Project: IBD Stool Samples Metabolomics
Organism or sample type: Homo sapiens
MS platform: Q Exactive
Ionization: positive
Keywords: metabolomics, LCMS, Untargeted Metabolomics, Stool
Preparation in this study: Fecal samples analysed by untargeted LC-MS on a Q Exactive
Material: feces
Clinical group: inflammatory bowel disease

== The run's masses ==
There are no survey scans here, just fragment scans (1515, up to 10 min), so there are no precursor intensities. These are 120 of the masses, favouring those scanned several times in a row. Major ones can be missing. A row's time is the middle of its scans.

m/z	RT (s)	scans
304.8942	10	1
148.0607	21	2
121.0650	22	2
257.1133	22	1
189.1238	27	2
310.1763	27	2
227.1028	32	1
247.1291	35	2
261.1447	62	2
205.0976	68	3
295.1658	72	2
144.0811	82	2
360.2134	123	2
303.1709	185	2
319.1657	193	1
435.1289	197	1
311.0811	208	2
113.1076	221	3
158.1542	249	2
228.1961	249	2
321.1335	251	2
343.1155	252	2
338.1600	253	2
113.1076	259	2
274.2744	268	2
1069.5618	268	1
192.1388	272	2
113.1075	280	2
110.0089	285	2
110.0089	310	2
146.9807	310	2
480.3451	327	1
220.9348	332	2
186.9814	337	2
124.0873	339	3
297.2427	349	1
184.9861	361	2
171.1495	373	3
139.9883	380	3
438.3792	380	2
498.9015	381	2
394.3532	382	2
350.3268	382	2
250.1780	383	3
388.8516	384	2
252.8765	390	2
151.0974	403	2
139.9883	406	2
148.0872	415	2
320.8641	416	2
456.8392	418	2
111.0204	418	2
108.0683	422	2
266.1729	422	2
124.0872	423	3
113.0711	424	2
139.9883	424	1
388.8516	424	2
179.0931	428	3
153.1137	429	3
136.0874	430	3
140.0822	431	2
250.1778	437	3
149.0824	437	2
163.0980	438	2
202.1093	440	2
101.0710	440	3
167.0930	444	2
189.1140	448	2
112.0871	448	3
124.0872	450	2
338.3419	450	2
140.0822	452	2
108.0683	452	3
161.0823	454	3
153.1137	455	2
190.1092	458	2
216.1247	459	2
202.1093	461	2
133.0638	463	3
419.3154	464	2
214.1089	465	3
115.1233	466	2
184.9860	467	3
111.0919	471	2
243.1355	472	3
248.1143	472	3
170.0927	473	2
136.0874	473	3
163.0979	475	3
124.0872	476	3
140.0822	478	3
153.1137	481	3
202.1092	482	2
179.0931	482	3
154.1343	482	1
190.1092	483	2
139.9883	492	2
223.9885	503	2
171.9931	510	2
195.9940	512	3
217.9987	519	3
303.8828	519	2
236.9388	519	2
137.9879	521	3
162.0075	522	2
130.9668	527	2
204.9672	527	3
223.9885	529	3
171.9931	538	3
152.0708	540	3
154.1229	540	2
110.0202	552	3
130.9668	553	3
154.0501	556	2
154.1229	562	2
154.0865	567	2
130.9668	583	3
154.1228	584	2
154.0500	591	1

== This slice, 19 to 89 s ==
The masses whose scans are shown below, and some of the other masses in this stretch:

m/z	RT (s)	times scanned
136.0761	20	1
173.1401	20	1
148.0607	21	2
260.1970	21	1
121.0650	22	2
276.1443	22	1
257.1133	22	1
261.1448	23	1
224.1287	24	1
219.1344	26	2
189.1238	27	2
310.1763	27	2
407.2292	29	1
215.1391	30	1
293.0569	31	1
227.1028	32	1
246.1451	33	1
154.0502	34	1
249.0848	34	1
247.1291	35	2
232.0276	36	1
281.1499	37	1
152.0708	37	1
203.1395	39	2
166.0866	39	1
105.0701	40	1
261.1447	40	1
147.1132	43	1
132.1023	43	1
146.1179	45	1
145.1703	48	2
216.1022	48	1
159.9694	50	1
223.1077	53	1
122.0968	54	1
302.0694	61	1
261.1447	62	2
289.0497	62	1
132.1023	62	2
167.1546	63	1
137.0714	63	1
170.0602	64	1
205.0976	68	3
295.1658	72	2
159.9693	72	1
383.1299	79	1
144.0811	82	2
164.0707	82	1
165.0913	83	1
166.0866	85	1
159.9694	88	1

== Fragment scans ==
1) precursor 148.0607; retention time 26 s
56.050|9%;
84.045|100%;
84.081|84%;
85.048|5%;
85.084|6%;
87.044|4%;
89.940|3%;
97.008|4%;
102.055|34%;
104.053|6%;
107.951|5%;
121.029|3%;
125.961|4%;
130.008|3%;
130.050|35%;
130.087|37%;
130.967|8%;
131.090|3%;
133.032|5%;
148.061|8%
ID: [M+H]+ of C5H9NO4: glutamic acid, NC(CCC(=O)O)C(=O)O. Likely class: Carboxylic acids and derivatives.
Candidates for C5H9NO4 [M+H]+, with the chance of each:
- glutamic acid, NC(CCC(=O)O)C(=O)O: 0.95
- none of these: 0.05
Annotated peaks:
- 56.050 C3H6N+ (C2H4O4 lost)
- 84.045 C4H6NO+ (CH2O2 + H2O lost)
- 87.044 C4H7O2+ (CH3NO2 lost)
- 102.055 C4H8NO2+ (CH2O2 lost)
- 130.050 C5H8NO3+ (H2O lost)
- 148.061 C5H10NO4+ precursor

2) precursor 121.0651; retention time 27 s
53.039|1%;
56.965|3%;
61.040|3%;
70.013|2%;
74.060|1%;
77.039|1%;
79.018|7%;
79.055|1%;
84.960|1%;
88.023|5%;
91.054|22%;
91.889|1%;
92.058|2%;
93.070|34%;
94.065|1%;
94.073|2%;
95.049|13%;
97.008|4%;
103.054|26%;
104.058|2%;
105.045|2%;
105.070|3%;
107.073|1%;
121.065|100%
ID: Ion formula C8H9O+; adduct and structure open.
Annotated peaks:
- 79.018 C5H3O+ (C3H6 lost)
- 91.054 C7H7+ (CH2O lost)
- 93.070 C7H9+ (CO lost)
- 95.049 C6H7O+ (C2H2 lost)
- 103.054 C8H7+ (H2O lost)
- 121.065 C8H9O+ precursor

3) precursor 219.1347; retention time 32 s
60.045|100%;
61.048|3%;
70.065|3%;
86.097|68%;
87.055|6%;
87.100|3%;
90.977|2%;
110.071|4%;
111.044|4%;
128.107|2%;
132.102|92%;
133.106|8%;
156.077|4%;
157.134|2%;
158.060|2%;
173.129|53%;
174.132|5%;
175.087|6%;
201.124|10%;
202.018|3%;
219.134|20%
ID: Putatively Serylleucine (C9H18N2O4, [M+H]+): CC(C)CC(NC(=O)C(N)CO)C(=O)O No standard was run, so an isomer is possible. Compound class: Organic acids and derivatives / Carboxylic acids and derivatives.
Annotated peaks:
- 60.045 C2H6NO+
- 70.065 C4H8N+
- 86.097 C5H12N+
- 87.055 C3H7N2O+
- 128.107 C7H14NO+ (C2H5NO3 lost)
- 132.102 C6H14NO2+ (C3H5NO2 lost)
- 173.129 C8H17N2O2+ (CH2O2 lost)
- 201.124 C9H17N2O3+ (H2O lost)
- 219.134 C9H19N2O4+ precursor

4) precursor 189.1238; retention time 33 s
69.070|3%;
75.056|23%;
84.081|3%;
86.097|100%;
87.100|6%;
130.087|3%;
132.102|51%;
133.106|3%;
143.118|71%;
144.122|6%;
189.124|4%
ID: C8H17N2O3+; most likely C8H16N2O3 as [M+H]+. No structure assigned. Likely class: Carboxylic acids and derivatives.
Candidates for C8H16N2O3 [M+H]+, with the chance of each:
- Gly-Ile, CCC(C)C(NC(=O)CN)C(=O)O: 0.15
- Gly-Leu, CC(C)CC(NC(=O)CN)C(=O)O: 0.12
- none of these: 0.73
Annotated peaks:
- 75.056 C2H7N2O+
- 86.097 C5H12N+
- 132.102 C6H14NO2+ (C2H3NO lost)
- 143.118 C7H15N2O+ (CH2O2 lost)
- 189.124 C8H17N2O3+ precursor

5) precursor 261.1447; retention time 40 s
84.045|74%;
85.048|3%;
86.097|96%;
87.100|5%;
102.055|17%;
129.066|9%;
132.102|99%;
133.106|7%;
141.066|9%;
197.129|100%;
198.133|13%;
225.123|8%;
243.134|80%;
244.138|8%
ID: C11H21N2O5+; most likely C11H20N2O5 as [M+H]+. No structure assigned. Likely class: Carboxylic acids and derivatives.
Candidates for C11H20N2O5 [M+H]+, with the chance of each:
- glutamylisoleucine, CCC(C)C(NC(=O)C(N)CCC(=O)O)C(=O)O: 0.43
- Glu-Leu, CC(C)CC(NC(=O)C(N)CCC(=O)O)C(=O)O: 0.03
- gamma-Glu-Ile, CCC(C)C(NC(=O)CCC(N)C(=O)O)C(=O)O: 0.03
- none of these: 0.51
Annotated peaks:
- 84.045 C4H6NO+
- 86.097 C5H12N+
- 102.055 C4H8NO2+
- 129.066 C5H9N2O2+
- 132.102 C6H14NO2+
- 141.066 C6H9N2O2+
- 197.129 C10H17N2O2+ (CH2O2 + H2O lost)
- 225.123 C11H17N2O3+ (2 H2O lost)
- 243.134 C11H19N2O4+ (H2O lost)

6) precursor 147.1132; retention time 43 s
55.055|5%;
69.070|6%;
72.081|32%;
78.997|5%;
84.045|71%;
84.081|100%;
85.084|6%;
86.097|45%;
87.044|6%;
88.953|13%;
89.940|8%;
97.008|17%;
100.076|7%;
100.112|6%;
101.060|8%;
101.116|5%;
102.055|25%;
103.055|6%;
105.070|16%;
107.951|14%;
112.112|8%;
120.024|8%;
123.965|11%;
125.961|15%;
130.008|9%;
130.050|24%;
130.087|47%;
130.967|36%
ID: Ion formula C6H15N2O2+; adduct and structure open.
Annotated peaks:
- 55.055 C4H7+ (C2H8N2O2 lost)
- 69.070 C5H9+ (CH6N2O2 lost)
- 72.081 C4H10N+ (C2H5NO2 lost)
- 84.045 C4H6NO+
- 84.081 C5H10N+ (CH5NO2 lost)
- 86.097 C5H12N+ (CH3NO2 lost)
- 87.044 C4H7O2+ (C2H8N2 lost)
- 100.076 C5H10NO+ (CH5NO lost)
- 101.060 C5H9O2+ (CH6N2 lost)
- 102.055 C4H8NO2+ (C2H7N lost)
- 130.087 C6H12NO2+ (NH3 lost)

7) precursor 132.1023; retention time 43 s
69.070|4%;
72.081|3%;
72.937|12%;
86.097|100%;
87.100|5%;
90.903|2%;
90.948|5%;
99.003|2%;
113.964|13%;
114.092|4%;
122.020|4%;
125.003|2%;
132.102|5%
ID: C6H14NO2+; most likely C6H13NO2 as [M+H]+. No structure assigned. Likely class: Carboxylic acids and derivatives.
Candidates for C6H13NO2 [M+H]+, with the chance of each:
- Leucine, CC(C)CC(N)C(=O)O: 0.15
- Isoleucine, CCC(C)C(N)C(=O)O: 0.12
- Norleucine, CCCCC(N)C(=O)O: 0.05
- none of these: 0.68
Annotated peaks:
- 69.070 C5H9+ (CH5NO2 lost)
- 86.097 C5H12N+ (CH2O2 lost)
- 114.092 C6H12NO+ (H2O lost)
- 132.102 C6H14NO2+ precursor

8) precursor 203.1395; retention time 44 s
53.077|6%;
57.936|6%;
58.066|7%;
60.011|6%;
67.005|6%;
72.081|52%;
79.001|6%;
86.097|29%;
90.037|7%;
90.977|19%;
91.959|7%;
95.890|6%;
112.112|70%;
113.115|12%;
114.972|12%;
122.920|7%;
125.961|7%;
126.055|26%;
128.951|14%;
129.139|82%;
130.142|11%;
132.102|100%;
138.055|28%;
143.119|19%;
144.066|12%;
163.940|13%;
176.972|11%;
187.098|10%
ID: C9H19N2O3+; most likely C9H18N2O3 as [M+H]+. No structure assigned. Likely class: Carboxylic acids and derivatives.
Candidates for C9H18N2O3 [M+H]+, with the chance of each:
- Ala-Leu, CC(C)CC(NC(=O)C(C)N)C(=O)O: 0.17
- Ala-Ile, CCC(C)C(NC(=O)C(C)N)C(=O)O: 0.17
- none of these: 0.66
Annotated peaks:
- 58.066 C3H8N+
- 72.081 C4H10N+
- 86.097 C5H12N+
- 112.112 C7H14N+ (C2H5NO3 lost)
- 126.055 C6H8NO2+
- 129.139 C7H17N2+ (C2H2O3 lost)
- 132.102 C6H14NO2+ (C3H5NO lost)
- 143.119 C7H15N2O+ (C2H4O2 lost)
- 144.066 C6H10NO3+ (C3H9N lost)

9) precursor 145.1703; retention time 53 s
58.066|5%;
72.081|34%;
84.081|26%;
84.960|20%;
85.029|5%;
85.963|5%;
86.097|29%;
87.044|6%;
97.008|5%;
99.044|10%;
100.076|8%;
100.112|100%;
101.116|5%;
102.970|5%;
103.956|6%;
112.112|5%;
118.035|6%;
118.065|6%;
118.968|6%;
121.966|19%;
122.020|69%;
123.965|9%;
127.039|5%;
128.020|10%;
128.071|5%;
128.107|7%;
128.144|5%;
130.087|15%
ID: C8H21N2+; most likely C8H20N2 as [M+H]+. No structure assigned. Likely class: Organonitrogen compounds.
Annotated peaks:
- 58.066 C3H8N+ (C5H13N lost)
- 72.081 C4H10N+ (C4H11N lost)
- 86.097 C5H12N+ (C3H9N lost)
- 100.112 C6H14N+ (C2H7N lost)
- 128.144 C8H18N+ (NH3 lost)

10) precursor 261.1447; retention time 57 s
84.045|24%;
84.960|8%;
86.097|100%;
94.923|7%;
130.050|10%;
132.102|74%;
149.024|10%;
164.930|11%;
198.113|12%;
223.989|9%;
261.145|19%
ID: C11H20N2O5, seen as [M+H]+. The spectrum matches gamma-Glutamylleucine, CC(C)CC(NC(=O)CCC(N)C(=O)O)C(=O)O (MSI level 2). No standard was run, so an isomer is possible. Belongs to Organic acids and derivatives / Carboxylic acids and derivatives.
Annotated peaks:
- 84.045 C4H6NO+
- 86.097 C5H12N+
- 130.050 C5H8NO3+
- 132.102 C6H14NO2+
- 198.113 C10H16NO3+ (CH5NO2 lost)
- 261.145 C11H21N2O5+ precursor

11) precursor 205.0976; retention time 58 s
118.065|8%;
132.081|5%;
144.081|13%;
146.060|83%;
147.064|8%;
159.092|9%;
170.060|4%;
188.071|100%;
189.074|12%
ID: Neutral formula C11H12N2O2 ([M+H]+); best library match Tryptophan, SMILES c12ccccc1c(CC(N)C(=O)O)c[nH]2. Ambiguous: O=C(O)CNCc1c[nH]c2ccccc12 fits too. Belongs to Organoheterocyclic compounds > Indoles and derivatives.
Annotated peaks:
- 118.065 C8H8N+ (C3H5NO2 lost)
- 132.081 C9H10N+ (C2H3NO2 lost)
- 144.081 C10H10N+ (CH3NO2 lost)
- 146.060 C9H8NO+ (C2H5NO lost)
- 159.092 C10H11N2+ (CH2O2 lost)
- 170.060 C11H8NO+ (H2O + NH3 lost)
- 188.071 C11H10NO2+ (NH3 lost)

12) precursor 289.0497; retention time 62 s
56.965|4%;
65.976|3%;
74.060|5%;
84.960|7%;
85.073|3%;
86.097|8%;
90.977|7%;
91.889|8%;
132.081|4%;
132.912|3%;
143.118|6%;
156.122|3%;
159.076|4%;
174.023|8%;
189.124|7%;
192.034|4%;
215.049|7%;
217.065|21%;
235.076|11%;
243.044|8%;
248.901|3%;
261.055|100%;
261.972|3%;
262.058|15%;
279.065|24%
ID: Tentative composition C18H9O4+.
Annotated peaks:
- 217.065 C16H9O+ (C2O3 lost)
- 261.055 C17H9O3+ (CO lost)

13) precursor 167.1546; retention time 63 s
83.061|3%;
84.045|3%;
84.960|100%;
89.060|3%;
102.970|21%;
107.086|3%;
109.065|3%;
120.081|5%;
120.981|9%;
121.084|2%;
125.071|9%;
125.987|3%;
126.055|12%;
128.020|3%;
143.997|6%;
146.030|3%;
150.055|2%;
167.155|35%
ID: Tentative composition C10H19N2+. The call may need more than this one scan. Some main peaks are unassigned, so the spectrum may be mixed.

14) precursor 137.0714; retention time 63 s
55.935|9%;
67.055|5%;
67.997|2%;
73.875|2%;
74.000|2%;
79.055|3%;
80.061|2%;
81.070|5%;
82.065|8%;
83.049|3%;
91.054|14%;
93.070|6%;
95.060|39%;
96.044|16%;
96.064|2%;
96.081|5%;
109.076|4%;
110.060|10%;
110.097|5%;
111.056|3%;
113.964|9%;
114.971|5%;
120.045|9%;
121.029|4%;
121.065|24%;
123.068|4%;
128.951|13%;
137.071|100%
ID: Ion formula C7H9N2O+; adduct and structure open.
Annotated peaks:
- 67.055 C5H7+ (C2H2N2O lost)
- 79.055 C6H7+ (CH2N2O lost)
- 81.070 C6H9+ (CN2O lost)
- 82.065 C5H8N+ (C2HNO lost)
- 83.049 C5H7O+ (C2H2N2 lost)
- 95.060 C5H7N2+ (C2H2O lost)
- 96.044 C5H6NO+ (C2H3N lost)
- 109.076 C6H9N2+ (CO lost)
- 110.060 C6H8NO+ (HCN lost)
- 111.056 C5H7N2O+ (C2H2 lost)
- 120.045 C7H6NO+ (NH3 lost)
- 137.071 C7H9N2O+ precursor

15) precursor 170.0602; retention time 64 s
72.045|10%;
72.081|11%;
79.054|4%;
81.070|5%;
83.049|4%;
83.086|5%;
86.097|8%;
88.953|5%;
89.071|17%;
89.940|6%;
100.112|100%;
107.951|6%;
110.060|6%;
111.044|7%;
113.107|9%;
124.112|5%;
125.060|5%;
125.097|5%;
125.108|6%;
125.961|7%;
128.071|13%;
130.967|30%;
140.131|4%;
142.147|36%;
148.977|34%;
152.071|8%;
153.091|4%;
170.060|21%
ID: Ion formula C11H8NO+; adduct and structure open. This ion alone may not settle the call. Some main peaks are unassigned, so the spectrum may be mixed.

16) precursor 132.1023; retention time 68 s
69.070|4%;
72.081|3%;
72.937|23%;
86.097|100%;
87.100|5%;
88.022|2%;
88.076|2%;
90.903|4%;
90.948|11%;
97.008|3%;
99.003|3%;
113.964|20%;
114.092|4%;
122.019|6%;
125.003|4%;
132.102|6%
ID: C6H14NO2+; most likely C6H13NO2 as [M+H]+. No structure assigned. Likely class: Carboxylic acids and derivatives.
Candidates for C6H13NO2 [M+H]+, with the chance of each:
- Leucine, CC(C)CC(N)C(=O)O: 0.29
- Isoleucine, CCC(C)C(N)C(=O)O: 0.12
- Norleucine, CCCCC(N)C(=O)O: 0.05
- none of these: 0.54
Annotated peaks:
- 69.070 C5H9+ (CH5NO2 lost)
- 86.097 C5H12N+ (CH2O2 lost)
- 114.092 C6H12NO+ (H2O lost)
- 132.102 C6H14NO2+ precursor

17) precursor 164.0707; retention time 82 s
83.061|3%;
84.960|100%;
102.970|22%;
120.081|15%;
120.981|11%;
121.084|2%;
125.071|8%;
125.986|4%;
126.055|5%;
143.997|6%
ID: Reads as calcium adduct ion (CaC3H14N3O2+).

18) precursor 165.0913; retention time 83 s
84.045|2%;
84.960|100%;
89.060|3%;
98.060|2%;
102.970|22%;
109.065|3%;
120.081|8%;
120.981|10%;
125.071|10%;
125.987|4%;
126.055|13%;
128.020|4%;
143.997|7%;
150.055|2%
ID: Tentative composition C10H13O2+. The call may need more than this one scan. Some main peaks are unassigned, so the spectrum may be mixed.

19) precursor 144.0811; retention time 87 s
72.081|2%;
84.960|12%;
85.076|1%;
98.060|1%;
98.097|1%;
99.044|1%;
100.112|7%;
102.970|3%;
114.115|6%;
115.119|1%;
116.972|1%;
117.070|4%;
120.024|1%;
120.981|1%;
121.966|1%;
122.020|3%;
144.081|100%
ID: Tentative composition C10H10N+. This ion alone may not settle the call.

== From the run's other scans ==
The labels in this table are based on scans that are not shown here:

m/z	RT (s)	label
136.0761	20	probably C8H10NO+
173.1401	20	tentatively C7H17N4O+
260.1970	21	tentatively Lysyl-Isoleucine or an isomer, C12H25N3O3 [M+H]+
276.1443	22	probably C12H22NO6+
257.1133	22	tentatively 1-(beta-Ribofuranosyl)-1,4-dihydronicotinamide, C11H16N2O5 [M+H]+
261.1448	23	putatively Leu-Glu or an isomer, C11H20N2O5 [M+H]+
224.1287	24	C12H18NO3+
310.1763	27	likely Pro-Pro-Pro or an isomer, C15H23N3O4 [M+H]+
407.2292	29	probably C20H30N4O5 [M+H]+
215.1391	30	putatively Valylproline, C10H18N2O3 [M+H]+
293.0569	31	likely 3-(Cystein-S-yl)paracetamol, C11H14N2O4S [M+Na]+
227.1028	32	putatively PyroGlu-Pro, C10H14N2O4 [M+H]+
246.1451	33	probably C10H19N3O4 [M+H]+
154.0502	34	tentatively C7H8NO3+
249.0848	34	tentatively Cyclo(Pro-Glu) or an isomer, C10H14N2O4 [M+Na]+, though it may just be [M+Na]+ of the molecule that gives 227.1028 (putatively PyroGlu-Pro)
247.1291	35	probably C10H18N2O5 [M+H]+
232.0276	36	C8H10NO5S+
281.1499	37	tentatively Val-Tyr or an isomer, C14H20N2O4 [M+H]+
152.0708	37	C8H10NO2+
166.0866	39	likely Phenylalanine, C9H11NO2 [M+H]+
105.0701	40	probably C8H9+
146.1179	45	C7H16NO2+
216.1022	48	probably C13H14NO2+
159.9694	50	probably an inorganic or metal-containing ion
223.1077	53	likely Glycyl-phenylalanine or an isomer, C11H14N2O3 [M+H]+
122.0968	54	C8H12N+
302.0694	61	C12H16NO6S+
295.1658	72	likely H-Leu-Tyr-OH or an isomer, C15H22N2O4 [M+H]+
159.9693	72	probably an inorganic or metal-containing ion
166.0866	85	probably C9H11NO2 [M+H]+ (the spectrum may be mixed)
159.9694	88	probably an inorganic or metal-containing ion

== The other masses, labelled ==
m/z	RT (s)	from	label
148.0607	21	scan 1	glutamic acid, C5H9NO4 [M+H]+
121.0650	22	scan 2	C8H9O+
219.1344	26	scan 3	putatively Serylleucine or an isomer, C9H18N2O4 [M+H]+
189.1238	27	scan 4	probably C8H16N2O3 [M+H]+
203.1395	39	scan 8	probably C9H18N2O3 [M+H]+
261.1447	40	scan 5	probably C11H20N2O5 [M+H]+
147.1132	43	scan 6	C6H15N2O2+
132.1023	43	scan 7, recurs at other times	probably C6H13NO2 [M+H]+ (perhaps background, or a peak's tail)
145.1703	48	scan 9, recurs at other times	probably C8H20N2 [M+H]+ (perhaps background, or a peak's tail)
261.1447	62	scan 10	putatively gamma-Glutamylleucine or an isomer, C11H20N2O5 [M+H]+
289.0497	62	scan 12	tentatively C18H9O4+
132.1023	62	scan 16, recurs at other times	probably C6H13NO2 [M+H]+ (perhaps background, or a peak's tail)
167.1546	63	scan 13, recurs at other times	tentatively C10H19N2+ (the spectrum may be mixed) (perhaps background, or a peak's tail)
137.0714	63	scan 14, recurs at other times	C7H9N2O+ (perhaps background, or a peak's tail)
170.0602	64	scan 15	probably C11H8NO+ (the spectrum may be mixed)
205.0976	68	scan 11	putatively Tryptophan or an isomer, C11H12N2O2 [M+H]+
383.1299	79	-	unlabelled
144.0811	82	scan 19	tentatively C10H10N+
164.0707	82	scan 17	probably a calcium adduct ion
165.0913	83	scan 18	tentatively C10H13O2+ (the spectrum may be mixed)